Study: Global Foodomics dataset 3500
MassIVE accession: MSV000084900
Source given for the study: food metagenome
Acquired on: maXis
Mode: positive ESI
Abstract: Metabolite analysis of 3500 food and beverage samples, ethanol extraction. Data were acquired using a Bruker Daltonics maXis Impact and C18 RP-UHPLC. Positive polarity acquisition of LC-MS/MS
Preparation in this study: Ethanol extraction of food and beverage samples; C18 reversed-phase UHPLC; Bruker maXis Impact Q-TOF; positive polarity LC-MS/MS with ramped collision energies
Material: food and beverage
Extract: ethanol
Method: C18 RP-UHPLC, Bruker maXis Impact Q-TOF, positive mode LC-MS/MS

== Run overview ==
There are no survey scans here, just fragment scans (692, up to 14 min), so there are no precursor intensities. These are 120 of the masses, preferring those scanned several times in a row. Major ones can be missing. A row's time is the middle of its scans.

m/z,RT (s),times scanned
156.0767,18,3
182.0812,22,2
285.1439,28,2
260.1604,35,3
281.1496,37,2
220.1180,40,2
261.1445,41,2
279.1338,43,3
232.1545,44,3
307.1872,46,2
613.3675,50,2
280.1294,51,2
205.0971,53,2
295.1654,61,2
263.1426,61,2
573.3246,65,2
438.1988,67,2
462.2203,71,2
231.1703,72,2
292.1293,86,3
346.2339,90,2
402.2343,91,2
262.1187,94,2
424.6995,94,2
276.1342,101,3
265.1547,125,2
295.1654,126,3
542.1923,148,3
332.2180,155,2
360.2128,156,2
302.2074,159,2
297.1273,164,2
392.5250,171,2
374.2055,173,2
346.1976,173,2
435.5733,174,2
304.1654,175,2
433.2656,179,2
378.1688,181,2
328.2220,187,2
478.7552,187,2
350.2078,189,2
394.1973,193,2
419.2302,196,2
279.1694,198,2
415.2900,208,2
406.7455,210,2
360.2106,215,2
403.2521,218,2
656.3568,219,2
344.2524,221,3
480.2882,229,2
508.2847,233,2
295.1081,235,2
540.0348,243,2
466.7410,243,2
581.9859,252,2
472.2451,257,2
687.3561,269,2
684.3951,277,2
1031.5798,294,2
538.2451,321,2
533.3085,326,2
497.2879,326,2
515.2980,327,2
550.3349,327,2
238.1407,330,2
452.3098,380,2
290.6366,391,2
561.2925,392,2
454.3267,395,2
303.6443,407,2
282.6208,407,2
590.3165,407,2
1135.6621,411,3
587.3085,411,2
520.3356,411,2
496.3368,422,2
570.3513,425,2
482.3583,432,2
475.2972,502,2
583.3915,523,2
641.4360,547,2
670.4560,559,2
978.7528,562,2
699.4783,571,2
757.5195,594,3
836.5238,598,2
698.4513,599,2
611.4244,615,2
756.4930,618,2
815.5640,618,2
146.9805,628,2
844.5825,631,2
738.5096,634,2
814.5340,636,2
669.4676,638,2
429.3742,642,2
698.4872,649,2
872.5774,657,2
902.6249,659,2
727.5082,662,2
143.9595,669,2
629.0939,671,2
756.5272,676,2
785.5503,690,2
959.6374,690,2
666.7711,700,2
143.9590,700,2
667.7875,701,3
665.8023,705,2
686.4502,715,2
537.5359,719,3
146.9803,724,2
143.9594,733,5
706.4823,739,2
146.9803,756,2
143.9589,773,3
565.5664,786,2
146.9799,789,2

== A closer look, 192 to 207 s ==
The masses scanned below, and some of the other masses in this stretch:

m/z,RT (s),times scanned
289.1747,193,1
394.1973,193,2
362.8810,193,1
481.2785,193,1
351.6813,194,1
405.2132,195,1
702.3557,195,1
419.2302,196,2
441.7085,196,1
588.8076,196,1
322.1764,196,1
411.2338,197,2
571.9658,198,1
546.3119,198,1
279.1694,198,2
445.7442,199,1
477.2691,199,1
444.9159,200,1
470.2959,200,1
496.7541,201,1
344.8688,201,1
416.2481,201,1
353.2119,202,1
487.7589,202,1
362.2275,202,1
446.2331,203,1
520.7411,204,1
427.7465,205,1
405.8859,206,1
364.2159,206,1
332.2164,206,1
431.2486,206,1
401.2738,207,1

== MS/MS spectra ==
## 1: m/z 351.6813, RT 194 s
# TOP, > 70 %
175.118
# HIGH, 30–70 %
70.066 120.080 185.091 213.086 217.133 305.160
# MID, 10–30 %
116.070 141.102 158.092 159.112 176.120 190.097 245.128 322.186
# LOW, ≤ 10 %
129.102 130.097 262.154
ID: By mass alone: 116.070 C5H10NO2+, 70.066 C4H8N+.

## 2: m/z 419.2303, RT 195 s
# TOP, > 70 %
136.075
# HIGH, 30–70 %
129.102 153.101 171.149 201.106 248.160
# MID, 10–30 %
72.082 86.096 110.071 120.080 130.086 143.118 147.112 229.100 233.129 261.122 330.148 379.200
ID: By mass alone: 86.096 C5H12N+, 72.082 C4H10N+.

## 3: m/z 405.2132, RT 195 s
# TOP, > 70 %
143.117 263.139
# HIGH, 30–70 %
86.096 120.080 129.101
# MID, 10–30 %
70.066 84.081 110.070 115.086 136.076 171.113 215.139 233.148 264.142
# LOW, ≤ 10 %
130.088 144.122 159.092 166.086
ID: Ion C20H29N4O5+, likely [M+H]+ of C20H28N4O5; structure open. This scan alone may not settle the call. Confidence 0.74.
Peak formulas, by exact mass: 263.139 C14H19N2O3+ | 233.148 C10H21N2O4+ | 215.139 C10H19N2O3+ | 171.113 C8H15N2O2+ | 166.086 C9H12NO2+ | 159.092 C10H11N2+ | 143.117 C7H15N2O+ | 136.076 C8H10NO+ | 115.086 C5H11N2O+ | 110.070 C5H8N3+ | 86.096 C5H12N+ | 84.081 C5H10N+ | 70.066 C4H8N+
Ranked candidates for C20H28N4O5 [M+H]+: 0.45 CC(C)C(NC(=O)C(N)Cc1c[nH]c2ccccc12)C(=O)NC(C(=O)O)C(C)O | 0.55 other

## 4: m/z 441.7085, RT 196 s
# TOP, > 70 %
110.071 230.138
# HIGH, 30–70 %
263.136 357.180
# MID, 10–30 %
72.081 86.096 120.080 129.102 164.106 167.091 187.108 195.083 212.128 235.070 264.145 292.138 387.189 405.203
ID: By mass alone: 86.096 C5H12N+, 72.081 C4H10N+.

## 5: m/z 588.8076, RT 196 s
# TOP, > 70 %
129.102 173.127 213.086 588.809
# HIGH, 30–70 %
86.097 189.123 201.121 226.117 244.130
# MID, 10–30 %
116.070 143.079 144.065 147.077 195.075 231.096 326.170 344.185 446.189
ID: By mass alone: 116.070 C5H10NO2+, 86.097 C5H12N+.

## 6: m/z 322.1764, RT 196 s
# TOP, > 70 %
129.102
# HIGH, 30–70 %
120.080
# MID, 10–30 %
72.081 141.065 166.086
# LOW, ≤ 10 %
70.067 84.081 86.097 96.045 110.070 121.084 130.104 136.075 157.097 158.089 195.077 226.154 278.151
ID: Ion C16H24N3O4+, likely [M+H]+ of C16H23N3O4; structure open. Confidence 0.97.
Peak formulas, by exact mass: 278.151 C14H20N3O3+ (C2H4O lost) | 226.154 C11H20N3O2+ (C5H4O2 lost) | 166.086 C9H12NO2+ | 141.065 C6H9N2O2+ | 136.075 C8H10NO+ | 110.070 C5H8N3+ | 86.097 C5H12N+ | 84.081 C5H10N+ | 72.081 C4H10N+

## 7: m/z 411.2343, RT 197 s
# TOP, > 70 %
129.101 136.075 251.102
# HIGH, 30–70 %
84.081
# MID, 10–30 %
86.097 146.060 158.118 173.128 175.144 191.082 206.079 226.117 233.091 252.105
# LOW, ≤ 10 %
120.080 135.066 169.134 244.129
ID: By mass alone: 86.097 C5H12N+, 84.081 C5H10N+.

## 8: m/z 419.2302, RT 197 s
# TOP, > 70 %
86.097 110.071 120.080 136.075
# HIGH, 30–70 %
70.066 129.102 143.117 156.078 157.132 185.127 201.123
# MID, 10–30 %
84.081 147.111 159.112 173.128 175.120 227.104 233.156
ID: Candidate ion formulas, none certain: C26H31N2O3+ 0.16. By mass alone: 147.111 C6H15N2O2+, 86.097 C5H12N+, 84.081 C5H10N+, 70.066 C4H8N+.

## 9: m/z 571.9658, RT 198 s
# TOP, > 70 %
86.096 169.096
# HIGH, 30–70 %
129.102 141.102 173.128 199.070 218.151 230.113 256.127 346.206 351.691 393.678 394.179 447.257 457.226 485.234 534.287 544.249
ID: By mass alone: 86.096 C5H12N+.

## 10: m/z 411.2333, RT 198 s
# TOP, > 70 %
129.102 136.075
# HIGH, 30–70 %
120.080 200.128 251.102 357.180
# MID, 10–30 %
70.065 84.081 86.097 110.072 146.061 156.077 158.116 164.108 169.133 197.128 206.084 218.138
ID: Candidate ion formulas, none certain: C17H35N2O9+ 0.13. By mass alone: 86.097 C5H12N+, 84.081 C5H10N+, 70.065 C4H8N+.

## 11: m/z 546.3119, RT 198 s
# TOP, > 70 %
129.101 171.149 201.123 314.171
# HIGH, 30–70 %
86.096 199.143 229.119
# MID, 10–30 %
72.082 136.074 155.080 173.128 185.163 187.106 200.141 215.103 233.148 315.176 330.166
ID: Ion C24H44N5O9+, likely [M+H]+ of C24H43N5O9; structure open. Confidence 0.95. Class: Carboxylic acids and derivatives.
Peak formulas, by exact mass: 330.166 C14H24N3O6+ | 314.171 C14H24N3O5+ | 233.148 C10H21N2O4+ | 229.119 C10H17N2O4+ | 201.123 C9H17N2O3+ | 199.143 C10H19N2O2+ | 187.106 C8H15N2O3+ | 173.128 C8H17N2O2+ | 171.149 C9H19N2O+ | 155.080 C7H11N2O2+ | 86.096 C5H12N+ | 72.082 C4H10N+
Ranked candidates for C24H43N5O9 [M+H]+: 0.08 CCC(C)C(NC(=O)C(CC(=O)O)NC(=O)C(NC(=O)C(N)C(C)C)C(C)C)C(=O)NC(C(=O)O)C(C)O (in silico) | 0.06 CC(C)CC(NC(=O)C(CC(=O)O)NC(=O)C(NC(=O)C(N)C(C)C)C(C)C)C(=O)NC(C(=O)O)C(C)O (in silico) | 0.86 other

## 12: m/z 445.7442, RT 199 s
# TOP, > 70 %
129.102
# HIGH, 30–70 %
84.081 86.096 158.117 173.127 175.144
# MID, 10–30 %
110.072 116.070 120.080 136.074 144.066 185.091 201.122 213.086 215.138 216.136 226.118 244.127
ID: By mass alone: 116.070 C5H10NO2+, 86.096 C5H12N+, 84.081 C5H10N+.

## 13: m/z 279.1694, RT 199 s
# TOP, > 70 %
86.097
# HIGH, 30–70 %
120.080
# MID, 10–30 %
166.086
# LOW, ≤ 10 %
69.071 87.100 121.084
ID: [M+H]+ of C15H22N2O3; probably H-Ile-Phe, CCC(C)C(N)C(=O)NC(Cc1ccccc1)C(=O)O or a near isomer. Confidence 0.73.
Peak formulas, by exact mass: 166.086 C9H12NO2+ | 86.097 C5H12N+ | 69.071 C5H9+
Ranked candidates for C15H22N2O3 [M+H]+: 0.35 H-Ile-Phe, CCC(C)C(N)C(=O)NC(Cc1ccccc1)C(=O)O | 0.22 H-Leu-Phe-OH, CC(C)CC(N)C(=O)NC(Cc1ccccc1)C(=O)O | 0.43 other

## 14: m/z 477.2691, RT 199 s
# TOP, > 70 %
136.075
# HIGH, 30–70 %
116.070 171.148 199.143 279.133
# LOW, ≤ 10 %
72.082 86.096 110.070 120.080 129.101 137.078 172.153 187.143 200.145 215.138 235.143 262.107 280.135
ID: Ion C24H37N4O6+, likely [M+H]+ of C24H36N4O6; structure open. Confidence 0.99.
Peak formulas, by exact mass: 279.133 C14H19N2O4+ | 235.143 C13H19N2O2+ | 199.143 C10H19N2O2+ | 187.143 C9H19N2O2+ | 171.148 C9H19N2O+ | 136.075 C8H10NO+ | 116.070 C5H10NO2+ | 72.082 C4H10N+
Ranked candidates for C24H36N4O6 [M+H]+: 0.22 CC(C)C(N)C(=O)NC(C(=O)NC(Cc1ccc(O)cc1)C(=O)N1CCCC1C(=O)O)C(C)C (in silico) | 0.78 other

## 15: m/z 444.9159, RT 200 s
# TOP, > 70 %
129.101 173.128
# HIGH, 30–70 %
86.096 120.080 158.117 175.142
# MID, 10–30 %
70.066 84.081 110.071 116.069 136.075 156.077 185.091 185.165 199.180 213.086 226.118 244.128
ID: By mass alone: 116.069 C5H10NO2+, 86.096 C5H12N+, 84.081 C5H10N+, 70.066 C4H8N+.

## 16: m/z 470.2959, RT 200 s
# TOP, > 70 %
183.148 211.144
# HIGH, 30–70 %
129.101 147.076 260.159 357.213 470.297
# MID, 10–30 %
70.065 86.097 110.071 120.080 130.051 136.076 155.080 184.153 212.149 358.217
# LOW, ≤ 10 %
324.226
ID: Ion C22H40N5O6+, likely [M+H]+ of C22H39N5O6; structure open. Confidence 0.93. Class: Polypeptides.
Peak formulas, by exact mass: 470.297 C22H40N5O6+ precursor | 260.159 C11H22N3O4+ | 211.144 C11H19N2O2+ | 183.148 C10H19N2O+ | 155.080 C7H11N2O2+ | 147.076 C5H11N2O3+ | 136.076 C8H10NO+ | 130.051 C5H8NO3+ | 110.071 C5H8N3+ | 86.097 C5H12N+ | 70.065 C4H8N+

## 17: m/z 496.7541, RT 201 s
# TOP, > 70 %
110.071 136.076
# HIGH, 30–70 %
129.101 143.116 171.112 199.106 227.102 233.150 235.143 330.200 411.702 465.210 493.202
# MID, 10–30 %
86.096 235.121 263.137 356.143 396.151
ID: By mass alone: 86.096 C5H12N+.

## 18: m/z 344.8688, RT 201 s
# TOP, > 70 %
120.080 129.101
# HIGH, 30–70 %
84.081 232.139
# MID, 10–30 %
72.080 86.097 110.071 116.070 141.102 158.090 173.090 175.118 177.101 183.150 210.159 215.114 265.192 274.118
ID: By mass alone: 116.070 C5H10NO2+, 86.097 C5H12N+, 84.081 C5H10N+, 72.080 C4H10N+.

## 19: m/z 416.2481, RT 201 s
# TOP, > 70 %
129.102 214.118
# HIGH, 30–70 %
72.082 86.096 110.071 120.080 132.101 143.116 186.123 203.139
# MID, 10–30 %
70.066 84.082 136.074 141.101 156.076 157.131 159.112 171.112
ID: Best ion formula, uncertain: C18H34N5O6+. Confidence 0.58.
Peak formulas, by exact mass: 214.118 C9H16N3O3+ | 203.139 C9H19N2O3+ | 186.123 C8H16N3O2+ | 171.112 C8H15N2O2+ | 159.112 C7H15N2O2+ | 156.076 C6H10N3O2+ | 141.101 C7H13N2O+ | 136.074 C8H10NO+ | 132.101 C6H14NO2+ | 110.071 C5H8N3+ | 86.096 C5H12N+ | 84.082 C5H10N+ | 72.082 C4H10N+ | 70.066 C4H8N+

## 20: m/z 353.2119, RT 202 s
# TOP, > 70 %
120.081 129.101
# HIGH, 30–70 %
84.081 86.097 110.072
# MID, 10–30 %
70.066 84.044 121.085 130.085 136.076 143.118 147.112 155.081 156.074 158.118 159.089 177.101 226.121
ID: By mass alone: 86.097 C5H12N+, 84.081 C5H10N+, 70.066 C4H8N+.

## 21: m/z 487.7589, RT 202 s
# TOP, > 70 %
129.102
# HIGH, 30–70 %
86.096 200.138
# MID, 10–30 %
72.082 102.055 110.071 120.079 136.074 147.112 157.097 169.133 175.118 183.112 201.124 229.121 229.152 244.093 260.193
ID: By mass alone: 102.055 C4H8NO2+, 86.096 C5H12N+, 72.082 C4H10N+.

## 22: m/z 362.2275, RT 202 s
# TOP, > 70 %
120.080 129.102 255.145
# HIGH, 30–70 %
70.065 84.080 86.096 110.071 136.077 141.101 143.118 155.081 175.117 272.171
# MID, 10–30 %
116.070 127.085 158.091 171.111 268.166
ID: Candidate ion formulas, none certain: C16H32N3O6+ 0.15. By mass alone: 116.070 C5H10NO2+, 86.096 C5H12N+, 84.080 C5H10N+, 70.065 C4H8N+.

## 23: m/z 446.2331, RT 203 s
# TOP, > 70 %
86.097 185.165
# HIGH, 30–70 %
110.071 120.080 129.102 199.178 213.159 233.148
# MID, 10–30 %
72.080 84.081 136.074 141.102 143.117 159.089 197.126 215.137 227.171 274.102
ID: By mass alone: 86.097 C5H12N+, 84.081 C5H10N+, 72.080 C4H10N+.

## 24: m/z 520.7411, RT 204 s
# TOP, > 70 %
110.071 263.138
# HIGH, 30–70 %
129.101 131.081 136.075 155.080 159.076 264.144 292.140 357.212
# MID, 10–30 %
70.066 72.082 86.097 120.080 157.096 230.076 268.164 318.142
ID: By mass alone: 86.097 C5H12N+, 72.082 C4H10N+, 70.066 C4H8N+.

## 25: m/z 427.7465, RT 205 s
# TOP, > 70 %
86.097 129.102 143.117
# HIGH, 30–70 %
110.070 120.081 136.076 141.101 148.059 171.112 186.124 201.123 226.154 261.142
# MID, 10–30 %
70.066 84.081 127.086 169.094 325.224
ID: By mass alone: 86.097 C5H12N+, 84.081 C5H10N+, 70.066 C4H8N+.

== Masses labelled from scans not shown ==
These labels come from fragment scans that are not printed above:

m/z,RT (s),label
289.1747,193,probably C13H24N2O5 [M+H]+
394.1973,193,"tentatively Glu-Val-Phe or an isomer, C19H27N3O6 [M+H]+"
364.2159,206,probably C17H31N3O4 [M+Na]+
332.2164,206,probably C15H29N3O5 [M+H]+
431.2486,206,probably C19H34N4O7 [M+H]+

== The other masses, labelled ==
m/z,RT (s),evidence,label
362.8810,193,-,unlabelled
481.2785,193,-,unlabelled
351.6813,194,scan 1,unlabelled
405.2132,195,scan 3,probably C20H28N4O5 [M+H]+
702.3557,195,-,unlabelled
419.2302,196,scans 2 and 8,unlabelled
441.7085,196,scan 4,unlabelled
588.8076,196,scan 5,unlabelled
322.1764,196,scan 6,probably C16H23N3O4 [M+H]+
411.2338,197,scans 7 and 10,unlabelled
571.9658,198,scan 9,unlabelled
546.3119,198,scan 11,probably C24H43N5O9 [M+H]+
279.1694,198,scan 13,"likely H-Ile-Phe or an isomer, C15H22N2O3 [M+H]+"
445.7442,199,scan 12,unlabelled
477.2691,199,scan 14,probably C24H36N4O6 [M+H]+
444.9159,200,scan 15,unlabelled
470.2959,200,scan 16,probably C22H39N5O6 [M+H]+
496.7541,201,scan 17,unlabelled
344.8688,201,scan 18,unlabelled
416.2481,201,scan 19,tentatively C18H34N5O6+
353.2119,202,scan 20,unlabelled
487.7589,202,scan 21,unlabelled
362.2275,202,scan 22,unlabelled
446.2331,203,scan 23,unlabelled
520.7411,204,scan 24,unlabelled
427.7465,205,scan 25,unlabelled
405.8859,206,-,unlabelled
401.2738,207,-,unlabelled